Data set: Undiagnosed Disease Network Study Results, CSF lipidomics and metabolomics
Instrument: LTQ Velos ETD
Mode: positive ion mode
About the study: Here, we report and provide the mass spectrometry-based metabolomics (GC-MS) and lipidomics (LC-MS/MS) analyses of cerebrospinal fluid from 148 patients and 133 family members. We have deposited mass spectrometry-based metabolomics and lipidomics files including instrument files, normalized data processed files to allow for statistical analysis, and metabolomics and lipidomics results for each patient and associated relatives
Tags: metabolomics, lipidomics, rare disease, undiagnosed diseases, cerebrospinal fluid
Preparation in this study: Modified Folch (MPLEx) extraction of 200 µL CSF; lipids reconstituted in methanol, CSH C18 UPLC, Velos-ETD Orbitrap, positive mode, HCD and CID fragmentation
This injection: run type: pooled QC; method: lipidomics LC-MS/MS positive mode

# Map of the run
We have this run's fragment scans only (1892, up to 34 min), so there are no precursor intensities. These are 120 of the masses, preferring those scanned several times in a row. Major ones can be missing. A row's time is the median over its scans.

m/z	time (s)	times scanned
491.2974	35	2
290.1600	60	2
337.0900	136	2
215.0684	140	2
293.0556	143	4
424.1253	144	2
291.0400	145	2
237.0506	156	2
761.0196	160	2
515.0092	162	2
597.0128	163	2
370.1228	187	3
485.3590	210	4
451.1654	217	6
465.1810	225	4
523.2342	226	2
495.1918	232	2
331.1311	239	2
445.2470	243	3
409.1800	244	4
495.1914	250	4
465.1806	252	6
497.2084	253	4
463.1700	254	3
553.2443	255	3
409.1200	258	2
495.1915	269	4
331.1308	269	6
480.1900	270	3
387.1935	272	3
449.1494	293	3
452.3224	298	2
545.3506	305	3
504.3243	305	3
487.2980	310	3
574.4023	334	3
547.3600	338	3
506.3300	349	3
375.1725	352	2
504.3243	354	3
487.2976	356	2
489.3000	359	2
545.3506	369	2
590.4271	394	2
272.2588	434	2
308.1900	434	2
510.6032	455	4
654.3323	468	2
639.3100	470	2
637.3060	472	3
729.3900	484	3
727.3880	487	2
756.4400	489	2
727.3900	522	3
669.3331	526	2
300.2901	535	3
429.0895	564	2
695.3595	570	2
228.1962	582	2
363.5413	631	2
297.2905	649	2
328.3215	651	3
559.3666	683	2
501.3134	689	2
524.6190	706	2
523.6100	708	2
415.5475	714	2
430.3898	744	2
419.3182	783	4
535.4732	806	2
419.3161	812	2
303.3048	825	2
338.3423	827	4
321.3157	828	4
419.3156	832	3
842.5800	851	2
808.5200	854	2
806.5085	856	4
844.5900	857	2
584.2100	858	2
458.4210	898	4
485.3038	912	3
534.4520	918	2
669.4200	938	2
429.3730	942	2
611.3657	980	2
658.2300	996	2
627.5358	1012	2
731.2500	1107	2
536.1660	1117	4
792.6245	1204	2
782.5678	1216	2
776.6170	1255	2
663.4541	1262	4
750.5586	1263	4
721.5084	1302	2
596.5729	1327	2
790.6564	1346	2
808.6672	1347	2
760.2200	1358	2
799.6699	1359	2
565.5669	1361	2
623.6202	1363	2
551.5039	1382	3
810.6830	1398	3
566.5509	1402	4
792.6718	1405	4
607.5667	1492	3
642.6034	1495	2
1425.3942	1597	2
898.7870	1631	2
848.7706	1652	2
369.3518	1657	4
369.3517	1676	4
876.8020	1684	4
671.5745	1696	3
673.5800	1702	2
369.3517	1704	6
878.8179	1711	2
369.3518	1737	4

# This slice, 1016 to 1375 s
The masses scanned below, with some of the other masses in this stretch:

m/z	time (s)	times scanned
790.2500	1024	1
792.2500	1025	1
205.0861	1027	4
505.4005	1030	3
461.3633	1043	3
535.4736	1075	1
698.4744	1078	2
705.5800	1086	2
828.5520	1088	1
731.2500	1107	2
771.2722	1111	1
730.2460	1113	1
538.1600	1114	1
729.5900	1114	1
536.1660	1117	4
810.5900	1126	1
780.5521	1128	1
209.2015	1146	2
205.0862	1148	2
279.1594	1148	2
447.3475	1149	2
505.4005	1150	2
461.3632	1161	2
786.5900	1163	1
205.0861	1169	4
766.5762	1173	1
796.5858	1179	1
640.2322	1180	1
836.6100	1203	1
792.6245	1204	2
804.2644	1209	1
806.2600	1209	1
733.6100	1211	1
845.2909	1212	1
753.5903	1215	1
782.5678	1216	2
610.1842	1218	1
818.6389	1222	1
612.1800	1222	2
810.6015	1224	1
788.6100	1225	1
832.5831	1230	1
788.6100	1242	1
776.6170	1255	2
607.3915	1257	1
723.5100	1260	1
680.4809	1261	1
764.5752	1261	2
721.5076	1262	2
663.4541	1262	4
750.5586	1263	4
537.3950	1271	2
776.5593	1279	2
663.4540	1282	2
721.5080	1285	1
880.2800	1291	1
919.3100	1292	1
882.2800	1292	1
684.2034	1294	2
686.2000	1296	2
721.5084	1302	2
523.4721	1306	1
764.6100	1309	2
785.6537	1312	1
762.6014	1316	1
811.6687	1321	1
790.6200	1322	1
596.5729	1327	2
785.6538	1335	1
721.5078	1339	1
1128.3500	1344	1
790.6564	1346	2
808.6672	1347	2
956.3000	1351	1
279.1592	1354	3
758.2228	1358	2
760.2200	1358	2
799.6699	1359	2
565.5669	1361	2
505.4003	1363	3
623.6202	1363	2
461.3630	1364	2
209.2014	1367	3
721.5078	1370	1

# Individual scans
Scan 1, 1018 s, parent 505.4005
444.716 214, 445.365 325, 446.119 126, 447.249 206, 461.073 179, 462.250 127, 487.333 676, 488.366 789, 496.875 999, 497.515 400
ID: Tentative composition C30H53N2O4+. A better scan would help confirm this. Much of the strong signal is not assigned to this ion.

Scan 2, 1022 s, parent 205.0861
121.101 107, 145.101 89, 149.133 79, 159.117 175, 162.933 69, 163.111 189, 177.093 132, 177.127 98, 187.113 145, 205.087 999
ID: Tentative composition C12H13O3+. A better scan would help confirm this.

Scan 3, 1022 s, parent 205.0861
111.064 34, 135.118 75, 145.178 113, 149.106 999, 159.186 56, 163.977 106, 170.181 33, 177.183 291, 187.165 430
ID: Ion formula C12H13O3+; adduct and structure open. A better scan would help confirm this. Much of the strong signal is not assigned to this ion.

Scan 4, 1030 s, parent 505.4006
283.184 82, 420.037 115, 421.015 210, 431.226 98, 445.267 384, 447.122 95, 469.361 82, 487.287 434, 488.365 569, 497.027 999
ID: Tentative composition C30H53N2O4+. A better scan would help confirm this.

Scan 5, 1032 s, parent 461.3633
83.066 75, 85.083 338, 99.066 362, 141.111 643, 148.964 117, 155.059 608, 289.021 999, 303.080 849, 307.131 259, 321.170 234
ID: Ion formula C29H49O4+; adduct and structure open. A better scan would help confirm this. Much of the strong signal is not assigned to this ion.

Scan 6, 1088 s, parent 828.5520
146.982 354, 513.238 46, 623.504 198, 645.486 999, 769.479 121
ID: Likely formula C46H80NO8P ([M+Na]+, ion C46H80NNaO8P+). (p = 0.98). Likely class: Glycerophospholipids.
Peak formulas, by exact mass:
146.982: C2H5NaO4P+
513.238: C27H39NaO6P+
769.479: C43H71NaO8P+ (loss of C3H9N)

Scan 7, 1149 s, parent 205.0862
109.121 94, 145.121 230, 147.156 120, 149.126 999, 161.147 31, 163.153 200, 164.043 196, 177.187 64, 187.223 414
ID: Tentative composition C12H13O3+. A better scan would help confirm this. Much of the strong signal is not assigned to this ion.

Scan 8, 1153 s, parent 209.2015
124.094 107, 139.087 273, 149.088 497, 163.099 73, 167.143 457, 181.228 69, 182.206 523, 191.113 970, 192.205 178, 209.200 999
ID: Ion formula C13H25N2+; adduct and structure open. A better scan would help confirm this.

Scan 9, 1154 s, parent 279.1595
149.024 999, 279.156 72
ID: Likely formula C16H22O4 ([M+H]+, ion C16H23O4+). A better scan would help confirm this. (p = 0.93).
Peak formulas, by exact mass:
149.024: C8H5O3+

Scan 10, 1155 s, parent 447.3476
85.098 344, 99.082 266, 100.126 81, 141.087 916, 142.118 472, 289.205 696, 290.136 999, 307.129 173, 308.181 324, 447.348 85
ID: Tentative composition C28H47O4+. A better scan would help confirm this. Much of the strong signal is not assigned to this ion.

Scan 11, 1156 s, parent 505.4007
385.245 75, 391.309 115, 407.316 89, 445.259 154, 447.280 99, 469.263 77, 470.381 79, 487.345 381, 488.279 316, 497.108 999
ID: Tentative composition C30H53N2O4+. A better scan would help confirm this. Much of the strong signal is not assigned to this ion.

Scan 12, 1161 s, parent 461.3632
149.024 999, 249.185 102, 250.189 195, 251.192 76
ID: Likely formula C29H48O4 ([M+H]+, ion C29H49O4+). (p = 0.83).
Peak formulas, by exact mass:
149.024: C8H5O3+
249.185: C16H25O2+

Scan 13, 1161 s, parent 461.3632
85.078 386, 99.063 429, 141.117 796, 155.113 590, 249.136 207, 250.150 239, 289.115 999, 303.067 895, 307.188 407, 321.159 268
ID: Ion formula C29H49O4+; adduct and structure open. A better scan would help confirm this. Much of the strong signal is not assigned to this ion.

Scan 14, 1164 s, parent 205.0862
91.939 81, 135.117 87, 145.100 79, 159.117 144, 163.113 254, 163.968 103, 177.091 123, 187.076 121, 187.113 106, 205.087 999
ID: Tentative composition C12H13O3+.

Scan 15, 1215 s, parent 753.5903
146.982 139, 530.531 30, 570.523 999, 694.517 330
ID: Lipid SM 36:1;O2 (C41H83N2O6P, [M+Na]+); chains and positions are not fixed. (p = 0.98).
Peak formulas, by exact mass:
146.982: C2H5NaO4P+
570.523: C36H69NNaO2+
694.517: C38H74NNaO6P+ (loss of C3H9N)

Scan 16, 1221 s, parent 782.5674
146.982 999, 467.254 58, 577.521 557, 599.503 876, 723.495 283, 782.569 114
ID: Lipid PC 34:1 (C42H82NO8P, [M+Na]+); chains and positions are not fixed. (p = 0.97).
Peak formulas, by exact mass:
146.982: C2H5NaO4P+
467.254: C23H41NaO6P+
577.521: C37H69O4+
723.495: C39H73NaO8P+ (loss of C3H9N)
782.569: C42H82NNaO8P+ (precursor)

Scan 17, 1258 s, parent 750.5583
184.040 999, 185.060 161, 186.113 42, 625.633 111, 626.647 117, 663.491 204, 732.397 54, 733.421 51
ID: Candidate ion formulas, none certain: C49H72N3O3+, score 0.12. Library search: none.

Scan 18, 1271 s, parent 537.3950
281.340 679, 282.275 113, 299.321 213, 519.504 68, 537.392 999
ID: Tentative composition C35H53O4+. Much of the strong signal is not assigned to this ion.

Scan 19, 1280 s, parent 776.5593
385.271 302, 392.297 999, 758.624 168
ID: Ion formula C45H79NO7P+; adduct and structure open. (p = 0.96).
Peak formulas, by exact mass:
385.271: C18H42O6P+
392.297: C27H38NO+

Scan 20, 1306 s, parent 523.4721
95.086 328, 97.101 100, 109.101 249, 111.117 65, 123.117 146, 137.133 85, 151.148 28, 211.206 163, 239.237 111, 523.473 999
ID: Ion formula C33H63O4+; adduct and structure open. (p = 0.96).
Peak formulas, by exact mass:
95.086: C7H11+
97.101: C7H13+
109.101: C8H13+
111.117: C8H15+
123.117: C9H15+
137.133: C10H17+
151.148: C11H19+
211.206: C14H27O+
239.237: C16H31O+
523.473: C33H63O4+ (precursor)

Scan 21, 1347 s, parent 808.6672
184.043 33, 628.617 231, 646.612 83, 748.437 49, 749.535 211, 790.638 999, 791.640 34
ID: Tentative composition C48H90NO8+. A better scan would help confirm this.

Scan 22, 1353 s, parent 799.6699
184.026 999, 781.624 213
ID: Tentative composition C46H92N2O6P+. A better scan would help confirm this.

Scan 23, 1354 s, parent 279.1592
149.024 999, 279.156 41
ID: Likely formula C16H22O4 ([M+H]+, ion C16H23O4+). (p = 0.81).
Peak formulas, by exact mass:
149.024: C8H5O3+

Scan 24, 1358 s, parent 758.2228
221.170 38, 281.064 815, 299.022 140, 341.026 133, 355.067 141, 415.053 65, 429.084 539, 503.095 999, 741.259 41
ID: Reads as siloxane background ion. A better scan would help confirm this. (p = 0.93)

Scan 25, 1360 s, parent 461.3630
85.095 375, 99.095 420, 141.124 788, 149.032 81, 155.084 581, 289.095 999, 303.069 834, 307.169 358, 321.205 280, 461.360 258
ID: Ion formula C29H49O4+; adduct and structure open. A better scan would help confirm this. Much of the strong signal is not assigned to this ion.

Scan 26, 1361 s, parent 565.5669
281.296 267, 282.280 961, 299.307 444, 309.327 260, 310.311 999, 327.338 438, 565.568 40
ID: [M+H]+ of C36H72N2O2; probably N-[2-(hexadecanoylamino)ethyl]octadecanamide, CCCCCCCCCCCCCCCCCC(=O)NCCNC(=O)CCCCCCCCCCCCCCC or a near isomer. (p = 0.73).
Peak formulas, by exact mass:
281.296: C18H37N2+
282.280: C18H36NO+
299.307: C18H39N2O+
309.327: C20H41N2+
310.311: C20H40NO+
327.338: C20H43N2O+
565.568: C36H73N2O2+ (precursor)

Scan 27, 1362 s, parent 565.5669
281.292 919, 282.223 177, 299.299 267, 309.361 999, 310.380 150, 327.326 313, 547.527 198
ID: Tentative composition C36H73N2O2+. Much of the strong signal is not assigned to this ion.

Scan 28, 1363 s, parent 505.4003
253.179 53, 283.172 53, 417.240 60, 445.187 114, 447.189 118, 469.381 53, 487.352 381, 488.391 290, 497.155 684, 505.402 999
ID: Tentative composition C30H53N2O4+. A better scan would help confirm this. Much of the strong signal is not assigned to this ion.

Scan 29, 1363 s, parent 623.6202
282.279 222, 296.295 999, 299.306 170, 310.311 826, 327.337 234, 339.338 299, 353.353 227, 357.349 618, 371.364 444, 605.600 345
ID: Reads as inorganic or metal-containing ion. A better scan would help confirm this. (p = 0.78)

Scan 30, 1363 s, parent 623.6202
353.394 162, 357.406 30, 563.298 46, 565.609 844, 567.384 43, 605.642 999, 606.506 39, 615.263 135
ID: Reads as inorganic or metal-containing ion. A better scan would help confirm this. (p = 0.78)

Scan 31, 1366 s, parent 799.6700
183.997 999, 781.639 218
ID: Ion formula C46H92N2O6P+; adduct and structure open. A better scan would help confirm this. Much of the strong signal is not assigned to this ion.

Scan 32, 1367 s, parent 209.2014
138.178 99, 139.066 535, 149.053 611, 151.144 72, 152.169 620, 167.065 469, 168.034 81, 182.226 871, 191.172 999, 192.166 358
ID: Ion formula C13H25N2+; adduct and structure open. A better scan would help confirm this.

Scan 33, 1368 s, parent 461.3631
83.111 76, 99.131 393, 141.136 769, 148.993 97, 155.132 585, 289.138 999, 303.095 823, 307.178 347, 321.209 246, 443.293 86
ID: Tentative composition C29H49O4+. A better scan would help confirm this. Much of the strong signal is not assigned to this ion.

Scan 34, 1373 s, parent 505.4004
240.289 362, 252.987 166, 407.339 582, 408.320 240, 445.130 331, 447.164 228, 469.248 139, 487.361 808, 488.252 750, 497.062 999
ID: Tentative composition C30H53N2O4+. A better scan would help confirm this.

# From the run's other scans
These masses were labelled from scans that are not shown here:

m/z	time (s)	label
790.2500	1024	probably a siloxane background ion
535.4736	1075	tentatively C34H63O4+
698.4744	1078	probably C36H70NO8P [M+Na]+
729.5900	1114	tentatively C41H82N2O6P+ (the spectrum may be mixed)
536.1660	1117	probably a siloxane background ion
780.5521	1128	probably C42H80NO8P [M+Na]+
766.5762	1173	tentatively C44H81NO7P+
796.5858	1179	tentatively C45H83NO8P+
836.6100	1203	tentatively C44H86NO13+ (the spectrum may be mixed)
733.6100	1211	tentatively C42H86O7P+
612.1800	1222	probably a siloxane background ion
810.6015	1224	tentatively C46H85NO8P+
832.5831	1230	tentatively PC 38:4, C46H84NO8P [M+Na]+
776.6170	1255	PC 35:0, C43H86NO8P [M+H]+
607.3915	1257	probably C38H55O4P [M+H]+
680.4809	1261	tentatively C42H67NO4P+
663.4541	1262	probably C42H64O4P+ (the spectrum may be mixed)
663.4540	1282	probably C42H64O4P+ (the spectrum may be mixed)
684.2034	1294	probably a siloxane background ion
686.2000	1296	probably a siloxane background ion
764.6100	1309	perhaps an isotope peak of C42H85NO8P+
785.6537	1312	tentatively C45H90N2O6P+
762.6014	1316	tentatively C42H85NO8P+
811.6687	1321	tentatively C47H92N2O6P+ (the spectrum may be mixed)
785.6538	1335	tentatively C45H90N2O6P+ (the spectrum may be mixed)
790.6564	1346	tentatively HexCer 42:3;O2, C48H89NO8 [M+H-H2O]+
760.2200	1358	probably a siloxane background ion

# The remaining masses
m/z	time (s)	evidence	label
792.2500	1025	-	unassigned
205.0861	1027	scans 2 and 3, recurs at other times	tentatively C12H13O3+ (perhaps background, or a peak's tail)
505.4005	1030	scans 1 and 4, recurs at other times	tentatively C30H53N2O4+ (the spectrum may be mixed) (perhaps background, or a peak's tail)
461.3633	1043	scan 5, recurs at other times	probably C29H49O4+ (the spectrum may be mixed) (perhaps background, or a peak's tail)
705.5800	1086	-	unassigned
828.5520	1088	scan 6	probably C46H80NO8P [M+Na]+
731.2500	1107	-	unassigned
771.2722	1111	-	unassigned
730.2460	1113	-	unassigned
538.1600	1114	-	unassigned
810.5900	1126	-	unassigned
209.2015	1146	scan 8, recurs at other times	probably C13H25N2+ (perhaps background, or a peak's tail)
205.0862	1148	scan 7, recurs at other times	tentatively C12H13O3+ (the spectrum may be mixed) (perhaps background, or a peak's tail)
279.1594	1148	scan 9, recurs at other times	probably C16H22O4 [M+H]+ (perhaps background, or a peak's tail)
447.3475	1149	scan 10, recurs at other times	tentatively C28H47O4+ (the spectrum may be mixed) (perhaps background, or a peak's tail)
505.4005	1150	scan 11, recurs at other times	tentatively C30H53N2O4+ (the spectrum may be mixed) (perhaps background, or a peak's tail)
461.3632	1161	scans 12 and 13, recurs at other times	probably C29H48O4 [M+H]+ (perhaps background, or a peak's tail)
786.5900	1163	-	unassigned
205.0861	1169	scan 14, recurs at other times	tentatively C12H13O3+ (perhaps background, or a peak's tail)
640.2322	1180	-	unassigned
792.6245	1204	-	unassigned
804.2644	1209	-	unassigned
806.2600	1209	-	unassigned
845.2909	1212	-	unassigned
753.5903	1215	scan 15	SM 36:1;O2, C41H83N2O6P [M+Na]+
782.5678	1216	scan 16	PC 34:1, C42H82NO8P [M+Na]+
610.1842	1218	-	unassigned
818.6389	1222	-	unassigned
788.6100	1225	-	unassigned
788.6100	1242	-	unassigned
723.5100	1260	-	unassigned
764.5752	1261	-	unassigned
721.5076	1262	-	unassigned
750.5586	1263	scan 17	unassigned
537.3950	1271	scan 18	tentatively C35H53O4+ (the spectrum may be mixed)
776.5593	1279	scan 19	C45H79NO7P+
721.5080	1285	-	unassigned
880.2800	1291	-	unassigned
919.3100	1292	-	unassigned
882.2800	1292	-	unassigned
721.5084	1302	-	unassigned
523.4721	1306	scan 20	C33H63O4+
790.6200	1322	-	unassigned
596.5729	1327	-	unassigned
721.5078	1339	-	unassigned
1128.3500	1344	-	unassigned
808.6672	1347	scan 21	tentatively C48H90NO8+
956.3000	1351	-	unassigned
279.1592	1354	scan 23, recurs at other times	probably C16H22O4 [M+H]+ (perhaps background, or a peak's tail)
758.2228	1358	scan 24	probably a siloxane background ion
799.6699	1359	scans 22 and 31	tentatively C46H92N2O6P+
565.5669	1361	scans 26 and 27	likely N-[2-(hexadecanoylamino)ethyl]octadecanamide or an isomer, C36H72N2O2 [M+H]+, usually a lab contaminant
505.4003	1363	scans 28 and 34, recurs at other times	tentatively C30H53N2O4+ (the spectrum may be mixed) (perhaps background, or a peak's tail)
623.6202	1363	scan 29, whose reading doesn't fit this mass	unassigned
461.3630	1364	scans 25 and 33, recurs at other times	probably C29H49O4+ (the spectrum may be mixed) (perhaps background, or a peak's tail)
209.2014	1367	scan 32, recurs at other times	probably C13H25N2+ (perhaps background, or a peak's tail)
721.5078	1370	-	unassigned